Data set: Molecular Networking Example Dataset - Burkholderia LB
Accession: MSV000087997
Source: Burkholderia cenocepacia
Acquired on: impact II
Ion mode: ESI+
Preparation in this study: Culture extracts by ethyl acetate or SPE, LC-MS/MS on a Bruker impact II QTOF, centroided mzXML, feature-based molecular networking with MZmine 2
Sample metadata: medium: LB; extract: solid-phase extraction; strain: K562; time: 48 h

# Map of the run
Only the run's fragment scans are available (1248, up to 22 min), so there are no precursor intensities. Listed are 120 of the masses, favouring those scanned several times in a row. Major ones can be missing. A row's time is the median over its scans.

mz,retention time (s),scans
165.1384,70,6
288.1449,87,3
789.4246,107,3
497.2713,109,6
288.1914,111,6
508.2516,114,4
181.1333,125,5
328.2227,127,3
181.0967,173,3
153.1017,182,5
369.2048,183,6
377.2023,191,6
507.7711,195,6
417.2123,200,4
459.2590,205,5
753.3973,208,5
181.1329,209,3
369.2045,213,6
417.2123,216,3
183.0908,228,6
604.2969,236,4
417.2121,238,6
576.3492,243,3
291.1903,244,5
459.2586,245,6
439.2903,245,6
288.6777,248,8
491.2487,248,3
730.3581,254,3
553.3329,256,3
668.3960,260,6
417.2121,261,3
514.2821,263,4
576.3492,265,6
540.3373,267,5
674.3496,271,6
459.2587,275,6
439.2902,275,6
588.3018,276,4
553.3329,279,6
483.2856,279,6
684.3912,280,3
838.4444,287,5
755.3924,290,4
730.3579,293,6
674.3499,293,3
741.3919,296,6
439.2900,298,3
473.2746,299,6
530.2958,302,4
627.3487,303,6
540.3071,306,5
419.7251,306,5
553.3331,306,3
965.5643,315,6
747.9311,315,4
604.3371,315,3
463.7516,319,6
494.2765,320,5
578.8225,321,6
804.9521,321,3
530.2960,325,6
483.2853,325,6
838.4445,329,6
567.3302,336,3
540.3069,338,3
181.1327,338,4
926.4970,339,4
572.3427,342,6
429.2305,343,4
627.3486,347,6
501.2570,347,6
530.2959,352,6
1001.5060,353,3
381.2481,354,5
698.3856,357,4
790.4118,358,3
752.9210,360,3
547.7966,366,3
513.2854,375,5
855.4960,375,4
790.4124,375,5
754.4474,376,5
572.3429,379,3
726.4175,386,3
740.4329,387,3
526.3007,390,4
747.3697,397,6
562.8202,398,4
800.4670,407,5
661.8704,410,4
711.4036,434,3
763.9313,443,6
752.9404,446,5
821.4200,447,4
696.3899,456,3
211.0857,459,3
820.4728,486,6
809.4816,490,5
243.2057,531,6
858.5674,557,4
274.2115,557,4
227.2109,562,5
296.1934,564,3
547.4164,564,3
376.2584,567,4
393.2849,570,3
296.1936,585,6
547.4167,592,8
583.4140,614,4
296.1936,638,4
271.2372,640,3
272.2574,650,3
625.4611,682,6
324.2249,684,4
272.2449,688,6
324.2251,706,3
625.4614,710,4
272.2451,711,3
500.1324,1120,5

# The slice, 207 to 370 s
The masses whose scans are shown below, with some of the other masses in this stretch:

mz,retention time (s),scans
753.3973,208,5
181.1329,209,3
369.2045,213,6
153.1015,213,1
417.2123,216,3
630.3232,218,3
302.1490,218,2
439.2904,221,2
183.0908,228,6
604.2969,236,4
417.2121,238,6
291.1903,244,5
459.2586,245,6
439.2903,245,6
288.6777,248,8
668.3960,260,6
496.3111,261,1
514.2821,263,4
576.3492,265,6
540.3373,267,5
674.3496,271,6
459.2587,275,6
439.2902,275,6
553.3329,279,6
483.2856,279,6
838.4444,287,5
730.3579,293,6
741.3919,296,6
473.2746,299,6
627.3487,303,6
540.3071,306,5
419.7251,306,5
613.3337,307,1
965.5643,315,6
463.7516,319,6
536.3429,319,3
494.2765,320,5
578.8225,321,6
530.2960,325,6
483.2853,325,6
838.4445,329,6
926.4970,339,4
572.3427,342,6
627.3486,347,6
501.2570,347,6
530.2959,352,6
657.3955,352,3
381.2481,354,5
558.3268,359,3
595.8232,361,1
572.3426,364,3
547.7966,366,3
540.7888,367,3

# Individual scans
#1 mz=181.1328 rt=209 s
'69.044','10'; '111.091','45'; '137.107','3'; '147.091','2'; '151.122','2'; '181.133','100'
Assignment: Likely formula C10H16N2O ([M+H]+, ion C10H17N2O+). Confidence 0.95.
Annotated peaks: 181.133 precursor; 151.122 C9H15N2+ (CH2O lost); 147.091 C9H11N2+; 137.107 C8H13N2+ (C2H4O lost); 111.091 C6H11N2+ (C4H6O lost); 69.044 C3H5N2+ (C7H12O lost)

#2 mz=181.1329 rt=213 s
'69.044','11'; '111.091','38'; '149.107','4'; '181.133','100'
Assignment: Likely formula C10H16N2O ([M+H]+, ion C10H17N2O+). Confidence 0.94.
Annotated peaks: 181.133 precursor; 149.107 C9H13N2+ (CH4O lost); 111.091 C6H11N2+ (C4H6O lost); 69.044 C3H5N2+ (C7H12O lost)
Candidates for C10H16N2O [M+H]+, with the chance of each: 2-(2-propan-2-ylimidazol-1-yl)butanal, CCC(C=O)n1ccnc1C(C)C 14%; other 86%

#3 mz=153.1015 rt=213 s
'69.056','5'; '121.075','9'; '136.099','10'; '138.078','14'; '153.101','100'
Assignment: Likely formula C8H12N2O ([M+H]+, ion C8H13N2O+). Confidence 0.82.
Annotated peaks: 153.101 precursor; 121.075 C7H9N2+ (CH4O lost)
Candidates for C8H12N2O [M+H]+, with the chance of each: 2,5-diethyl-1-oxidopyrazin-1-ium, CCc1c[n+]([O-])c(CC)cn1 12%; 3-tert-butyl-1-oxidopyrazin-1-ium, CC(C)(C)c1c[n+]([O-])ccn1 8%; Cc1c[n+]([O-])cc(C(C)C)n1 (in silico) 3%; other 77%

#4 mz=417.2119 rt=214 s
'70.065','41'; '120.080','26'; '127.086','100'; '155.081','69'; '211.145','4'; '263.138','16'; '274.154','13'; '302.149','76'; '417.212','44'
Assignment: Likely formula C21H28N4O5 ([M+H]+, ion C21H29N4O5+). Confidence 0.99.
Annotated peaks: 417.212 precursor; 302.149 C16H20N3O3+ (C5H9NO2 lost); 274.154 C15H20N3O2+ (C6H9NO3 lost); 263.138 C14H19N2O3+ (C7H10N2O2 lost); 211.145 C11H19N2O2+; 155.081 C7H11N2O2+; 127.086 C6H11N2O+; 120.080 C8H10N+; 70.065 C4H8N+
Candidates for C21H28N4O5 [M+H]+, with the chance of each: NCC(=O)N1CCCC1C(=O)NC(Cc1ccccc1)C(=O)N1CCCC1C(=O)O (in silico) 21%; other 79%

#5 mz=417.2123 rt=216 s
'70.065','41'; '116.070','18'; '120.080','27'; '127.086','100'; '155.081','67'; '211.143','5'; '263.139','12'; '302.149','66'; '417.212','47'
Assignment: Likely formula C21H28N4O5 ([M+H]+, ion C21H29N4O5+). Confidence 1.00. Likely class: Polypeptides.
Annotated peaks: 417.212 precursor; 302.149 C16H20N3O3+ (C5H9NO2 lost); 263.139 C14H19N2O3+ (C7H10N2O2 lost); 211.143 C11H19N2O2+; 155.081 C7H11N2O2+; 127.086 C6H11N2O+; 120.080 C8H10N+; 116.070 C5H10NO2+; 70.065 C4H8N+
Candidates for C21H28N4O5 [M+H]+, with the chance of each: NCC(=O)N1CCCC1C(=O)NC(Cc1ccccc1)C(=O)N1CCCC1C(=O)O (in silico) 21%; other 79%

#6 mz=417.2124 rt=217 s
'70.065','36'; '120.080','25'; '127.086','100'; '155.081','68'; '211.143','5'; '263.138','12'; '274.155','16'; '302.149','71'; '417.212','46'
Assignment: Likely formula C21H28N4O5 ([M+H]+, ion C21H29N4O5+). Confidence 0.99. Likely class: Polypeptides.
Annotated peaks: 417.212 precursor; 302.149 C16H20N3O3+ (C5H9NO2 lost); 263.138 C14H19N2O3+ (C7H10N2O2 lost); 211.143 C11H19N2O2+; 155.081 C7H11N2O2+; 127.086 C6H11N2O+; 120.080 C8H10N+; 70.065 C4H8N+
Candidates for C21H28N4O5 [M+H]+, with the chance of each: NCC(=O)N1CCCC1C(=O)NC(Cc1ccccc1)C(=O)N1CCCC1C(=O)O (in silico) 21%; other 79%

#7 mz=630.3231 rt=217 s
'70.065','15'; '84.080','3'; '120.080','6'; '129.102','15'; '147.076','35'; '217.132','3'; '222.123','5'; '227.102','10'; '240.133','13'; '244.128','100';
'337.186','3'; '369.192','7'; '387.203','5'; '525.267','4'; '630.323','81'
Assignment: Likely formula C30H43N7O8 ([M+H]+, ion C30H44N7O8+). Confidence 0.98. Likely class: Polypeptides.
Annotated peaks: 630.323 precursor; 240.133 C11H18N3O3+; 222.123 C11H16N3O2+; 147.076 C5H11N2O3+; 129.102 C6H13N2O+; 120.080 C8H10N+; 70.065 C4H8N+
Candidates for C30H43N7O8 [M+H]+, with the chance of each: NCCCCC(NC(=O)C1CCC(=O)N1)C(=O)NC(Cc1ccccc1)C(=O)N1CCCC1C(=O)NC(CCC(N)=O)C(=O)O (in silico) 23%; other 77%

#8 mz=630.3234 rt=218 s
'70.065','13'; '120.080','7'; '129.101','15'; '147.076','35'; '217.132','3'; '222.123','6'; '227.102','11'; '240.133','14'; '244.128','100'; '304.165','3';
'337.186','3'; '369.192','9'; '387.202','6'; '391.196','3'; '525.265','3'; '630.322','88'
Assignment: Likely formula C30H43N7O8 ([M+H]+, ion C30H44N7O8+). Confidence 0.98.
Annotated peaks: 630.322 precursor; 240.133 C11H18N3O3+; 222.123 C11H16N3O2+; 147.076 C5H11N2O3+; 129.101 C6H13N2O+; 120.080 C8H10N+; 70.065 C4H8N+
Candidates for C30H43N7O8 [M+H]+, with the chance of each: NCCCCC(NC(=O)C1CCC(=O)N1)C(=O)NC(Cc1ccccc1)C(=O)N1CCCC1C(=O)NC(CCC(N)=O)C(=O)O (in silico) 23%; other 77%

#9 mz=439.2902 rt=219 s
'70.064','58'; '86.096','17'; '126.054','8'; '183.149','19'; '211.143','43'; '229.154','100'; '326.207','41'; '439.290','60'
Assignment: Likely formula C22H38N4O5 ([M+H]+, ion C22H39N4O5+). Confidence 0.99. Likely class: Polypeptides.
Annotated peaks: 439.290 precursor; 229.154 C11H21N2O3+; 211.143 C11H19N2O2+; 183.149 C10H19N2O+; 126.054 C6H8NO2+; 86.096 C5H12N+; 70.064 C4H8N+
Candidates for C22H38N4O5 [M+H]+, with the chance of each: CC(C)CC(N)C(=O)N1CCCC1C(=O)N1CCCC1C(=O)NC(CC(C)C)C(=O)O 4%; CCC(C)C(NC(=O)C1CCCN1C(=O)C1CCCN1C(=O)C(N)CC(C)C)C(=O)O (in silico) 4%; CCC(C)C(N)C(=O)N1CCCC1C(=O)N1CCCC1C(=O)NC(C(=O)O)C(C)CC (in silico) 3%; CCC(C)C(N)C(=O)N1CCCC1C(=O)N1CCCC1C(=O)NC(CC(C)C)C(=O)O (in silico) 3%; other 86%

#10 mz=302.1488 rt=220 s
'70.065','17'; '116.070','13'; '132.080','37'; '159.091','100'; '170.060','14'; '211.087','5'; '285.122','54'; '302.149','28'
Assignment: The ion is C16H20N3O3+. Confidence 1.00. Likely class: Carboxylic acids and derivatives.
Annotated peaks: 302.149 precursor; 285.122 C16H17N2O3+ (NH3 lost); 211.087 C13H11N2O+ (C3H9NO2 lost); 170.060 C11H8NO+ (C5H12N2O2 lost); 159.091 C10H11N2+ (C6H9NO3 lost); 132.080 C9H10N+ (C7H10N2O3 lost); 116.070 C5H10NO2+ (C11H10N2O lost); 70.065 C4H8N+

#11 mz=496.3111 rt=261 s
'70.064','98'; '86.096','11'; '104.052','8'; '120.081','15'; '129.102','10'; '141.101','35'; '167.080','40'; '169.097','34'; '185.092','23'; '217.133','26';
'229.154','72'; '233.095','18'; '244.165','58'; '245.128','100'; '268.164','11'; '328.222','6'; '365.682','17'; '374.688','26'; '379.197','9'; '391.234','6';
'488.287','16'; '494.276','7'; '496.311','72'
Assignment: Likely formula C24H41N5O6 ([M+H]+, ion C24H42N5O6+). Confidence 0.78.
Annotated peaks: 496.311 precursor; 391.234 C20H31N4O4+ (C4H11NO2 lost); 379.197 C18H27N4O5+ (C6H15NO lost); 268.164 C13H22N3O3+; 245.128 C14H17N2O2+; 244.165 C11H22N3O3+; 233.095 C17H13O+; 229.154 C11H21N2O3+; 217.133 C13H17N2O+; 185.092 C8H13N2O3+; 169.097 C8H13N2O2+; 167.080 C8H11N2O2+; 141.101 C7H13N2O+; 129.102 C6H13N2O+; 120.081 C8H10N+; 86.096 C5H12N+; 70.064 C4H8N+

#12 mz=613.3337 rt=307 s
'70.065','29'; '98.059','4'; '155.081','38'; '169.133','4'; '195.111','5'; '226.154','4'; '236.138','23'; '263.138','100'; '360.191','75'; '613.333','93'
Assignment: Likely formula C31H44N6O7 ([M+H]+, ion C31H45N6O7+). Confidence 0.89. Likely class: Polypeptides.
Annotated peaks: 613.333 precursor; 263.138 C14H19N2O3+; 236.138 C12H18N3O2+; 195.111 C10H15N2O2+; 169.133 C9H17N2O+; 155.081 C7H11N2O2+; 98.059 C5H8NO+; 70.065 C4H8N+
Candidates for C31H44N6O7 [M+H]+, with the chance of each: CC(C)C(NC(=O)C1CCCN1C(=O)CN)C(=O)N1CCCC1C(=O)N1CCCC1C(=O)NC(Cc1ccccc1)C(=O)O (in silico) 21%; other 79%

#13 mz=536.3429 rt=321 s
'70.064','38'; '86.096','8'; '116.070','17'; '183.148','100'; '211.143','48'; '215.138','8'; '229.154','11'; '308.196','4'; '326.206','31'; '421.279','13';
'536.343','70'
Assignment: Tentatively CCC(C)C(NC(=O)C1CCCN1C(=O)C(CC(C)C)NC(=O)C1CCCN1)C(=O)N1CCCC1C(=O)O or a related isomer (C27H45N5O6, [M+H]+). Confidence 0.53. Likely class: Polypeptides.
Annotated peaks: 536.343 precursor; 421.279 C22H37N4O4+ (C5H9NO2 lost); 308.196 C16H26N3O3+; 229.154 C11H21N2O3+; 215.138 C10H19N2O3+; 211.143 C11H19N2O2+; 183.148 C10H19N2O+; 116.070 C5H10NO2+; 86.096 C5H12N+; 70.064 C4H8N+
Candidates for C27H45N5O6 [M+H]+, with the chance of each: CCC(C)C(NC(=O)C1CCCN1C(=O)C(CC(C)C)NC(=O)C1CCCN1)C(=O)N1CCCC1C(=O)O 41%; CCC(C)C(NC(=O)C1CCCN1)C(=O)N1CCCC1C(=O)NC(CC(C)C)C(=O)N1CCCC1C(=O)O (in silico) 3%; other 56%

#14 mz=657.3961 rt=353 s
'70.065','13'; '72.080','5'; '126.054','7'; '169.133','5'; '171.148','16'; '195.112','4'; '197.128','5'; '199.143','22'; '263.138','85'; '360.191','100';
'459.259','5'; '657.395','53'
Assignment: Likely CC(C)C(N)C(=O)NC(C(=O)NC(C(=O)N1CCCC1C(=O)N1CCCC1C(=O)NC(Cc1ccccc1)C(=O)O)C(C)C)C(C)C or a close isomer (C34H52N6O7, [M+H]+). Confidence 0.71.
Annotated peaks: 657.395 precursor; 459.259 C24H35N4O5+ (C10H18N2O2 lost); 263.138 C14H19N2O3+; 199.143 C10H19N2O2+; 197.128 C10H17N2O2+; 195.112 C10H15N2O2+; 171.148 C9H19N2O+; 169.133 C9H17N2O+; 126.054 C6H8NO2+; 72.080 C4H10N+; 70.065 C4H8N+

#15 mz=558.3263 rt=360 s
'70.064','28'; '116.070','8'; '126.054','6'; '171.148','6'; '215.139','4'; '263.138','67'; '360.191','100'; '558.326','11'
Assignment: Likely CC(C)C(N)C(=O)NC(C(=O)N1CCCC1C(=O)N1CCCC1C(=O)NC(Cc1ccccc1)C(=O)O)C(C)C or a close isomer (C29H43N5O6, [M+H]+). Confidence 0.74. Likely class: Polypeptides.
Annotated peaks: 558.326 precursor; 360.191 C19H26N3O4+ (C10H18N2O2 lost); 263.138 C14H19N2O3+; 215.139 C10H19N2O3+; 171.148 C9H19N2O+; 126.054 C6H8NO2+; 116.070 C5H10NO2+; 70.064 C4H8N+

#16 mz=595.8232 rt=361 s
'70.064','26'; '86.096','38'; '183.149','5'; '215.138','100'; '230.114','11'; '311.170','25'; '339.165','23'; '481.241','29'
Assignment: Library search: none. Formula: undetermined. By mass alone: 86.096 C5H12N+, 70.064 C4H8N+.

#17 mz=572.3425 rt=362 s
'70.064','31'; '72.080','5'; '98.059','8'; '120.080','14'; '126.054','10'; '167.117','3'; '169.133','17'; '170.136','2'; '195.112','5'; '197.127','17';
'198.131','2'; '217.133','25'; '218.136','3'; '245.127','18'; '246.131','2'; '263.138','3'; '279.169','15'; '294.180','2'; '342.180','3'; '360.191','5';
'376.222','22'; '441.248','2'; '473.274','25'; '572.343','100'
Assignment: Tentatively CC(C)CC(NC(=O)C(Cc1ccccc1)NC(=O)C1CCCN1C(=O)C1CCCN1C(=O)C(N)C(C)C)C(=O)O or a related isomer (C30H45N5O6, [M+H]+). Confidence 0.62. Likely class: Polypeptides.
Annotated peaks: 572.343 precursor; 473.274 C25H37N4O5+ (C5H9NO lost); 360.191 C19H26N3O4+; 342.180 C19H24N3O3+; 294.180 C15H24N3O3+; 279.169 C15H23N2O3+; 263.138 C14H19N2O3+; 245.127 C14H17N2O2+; 217.133 C13H17N2O+; 197.127 C10H17N2O2+; 195.112 C10H15N2O2+; 169.133 C9H17N2O+; 167.117 C9H15N2O+; 126.054 C6H8NO2+; 120.080 C8H10N+; 98.059 C5H8NO+; 72.080 C4H10N+; 70.064 C4H8N+

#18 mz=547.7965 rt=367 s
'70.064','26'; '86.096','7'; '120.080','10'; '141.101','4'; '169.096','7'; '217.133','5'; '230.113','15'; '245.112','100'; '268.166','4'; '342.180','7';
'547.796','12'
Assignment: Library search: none. Formula: undetermined. By mass alone: 86.096 C5H12N+, 70.064 C4H8N+.

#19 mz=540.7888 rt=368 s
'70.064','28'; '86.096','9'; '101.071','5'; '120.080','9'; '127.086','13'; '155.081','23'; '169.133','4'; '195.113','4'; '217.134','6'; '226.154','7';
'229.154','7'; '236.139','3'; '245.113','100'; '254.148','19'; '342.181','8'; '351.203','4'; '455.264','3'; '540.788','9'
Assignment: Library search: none. Formula: undetermined. By mass alone: 101.071 C4H9N2O+, 86.096 C5H12N+, 70.064 C4H8N+.

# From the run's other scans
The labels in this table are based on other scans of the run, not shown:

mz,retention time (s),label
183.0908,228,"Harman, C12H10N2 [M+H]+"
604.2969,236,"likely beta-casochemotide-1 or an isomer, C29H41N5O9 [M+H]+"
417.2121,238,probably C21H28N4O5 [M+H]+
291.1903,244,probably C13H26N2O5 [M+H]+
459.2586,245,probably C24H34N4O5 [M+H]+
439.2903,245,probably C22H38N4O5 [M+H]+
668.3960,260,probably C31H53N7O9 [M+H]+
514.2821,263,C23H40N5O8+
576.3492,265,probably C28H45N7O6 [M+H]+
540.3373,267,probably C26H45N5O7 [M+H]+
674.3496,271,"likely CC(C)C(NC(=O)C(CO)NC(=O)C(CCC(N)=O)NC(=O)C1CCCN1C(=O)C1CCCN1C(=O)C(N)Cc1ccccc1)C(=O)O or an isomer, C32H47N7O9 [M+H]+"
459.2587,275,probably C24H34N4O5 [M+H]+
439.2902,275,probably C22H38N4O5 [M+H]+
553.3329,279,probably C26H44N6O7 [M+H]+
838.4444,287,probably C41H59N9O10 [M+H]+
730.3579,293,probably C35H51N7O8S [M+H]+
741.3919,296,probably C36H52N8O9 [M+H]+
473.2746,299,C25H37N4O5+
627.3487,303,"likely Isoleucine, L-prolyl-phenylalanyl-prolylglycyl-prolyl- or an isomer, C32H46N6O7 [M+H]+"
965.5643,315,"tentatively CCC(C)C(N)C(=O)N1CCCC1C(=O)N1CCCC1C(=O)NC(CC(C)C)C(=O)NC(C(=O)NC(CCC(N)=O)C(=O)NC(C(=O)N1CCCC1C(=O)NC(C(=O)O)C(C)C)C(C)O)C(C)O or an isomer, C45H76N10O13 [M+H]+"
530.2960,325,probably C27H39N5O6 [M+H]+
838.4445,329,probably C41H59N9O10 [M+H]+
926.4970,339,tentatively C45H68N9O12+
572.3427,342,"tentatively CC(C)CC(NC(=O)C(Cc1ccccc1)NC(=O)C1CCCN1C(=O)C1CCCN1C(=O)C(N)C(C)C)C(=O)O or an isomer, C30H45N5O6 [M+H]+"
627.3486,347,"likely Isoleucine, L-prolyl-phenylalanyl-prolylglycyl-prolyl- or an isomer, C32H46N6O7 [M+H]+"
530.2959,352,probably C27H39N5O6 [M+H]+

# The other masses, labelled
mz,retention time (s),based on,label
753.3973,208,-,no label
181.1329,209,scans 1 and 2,probably C10H16N2O [M+H]+
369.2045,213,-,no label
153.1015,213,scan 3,probably C8H12N2O [M+H]+
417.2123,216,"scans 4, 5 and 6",probably C21H28N4O5 [M+H]+
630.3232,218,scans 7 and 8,probably C30H43N7O8 [M+H]+
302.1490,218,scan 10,C16H20N3O3+
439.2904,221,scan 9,probably C22H38N4O5 [M+H]+
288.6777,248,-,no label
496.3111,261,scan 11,probably C24H41N5O6 [M+H]+
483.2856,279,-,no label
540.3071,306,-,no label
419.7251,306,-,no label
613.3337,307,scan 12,probably C31H44N6O7 [M+H]+
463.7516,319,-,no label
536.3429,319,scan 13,"tentatively CCC(C)C(NC(=O)C1CCCN1C(=O)C(CC(C)C)NC(=O)C1CCCN1)C(=O)N1CCCC1C(=O)O or an isomer, C27H45N5O6 [M+H]+"
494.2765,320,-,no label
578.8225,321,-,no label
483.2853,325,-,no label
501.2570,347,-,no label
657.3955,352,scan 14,"likely CC(C)C(N)C(=O)NC(C(=O)NC(C(=O)N1CCCC1C(=O)N1CCCC1C(=O)NC(Cc1ccccc1)C(=O)O)C(C)C)C(C)C or an isomer, C34H52N6O7 [M+H]+"
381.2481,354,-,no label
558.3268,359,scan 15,"likely CC(C)C(N)C(=O)NC(C(=O)N1CCCC1C(=O)N1CCCC1C(=O)NC(Cc1ccccc1)C(=O)O)C(C)C or an isomer, C29H43N5O6 [M+H]+"
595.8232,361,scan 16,no label
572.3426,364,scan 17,"tentatively CC(C)CC(NC(=O)C(Cc1ccccc1)NC(=O)C1CCCN1C(=O)C1CCCN1C(=O)C(N)C(C)C)C(=O)O or an isomer, C30H45N5O6 [M+H]+"
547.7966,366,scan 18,no label
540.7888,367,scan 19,no label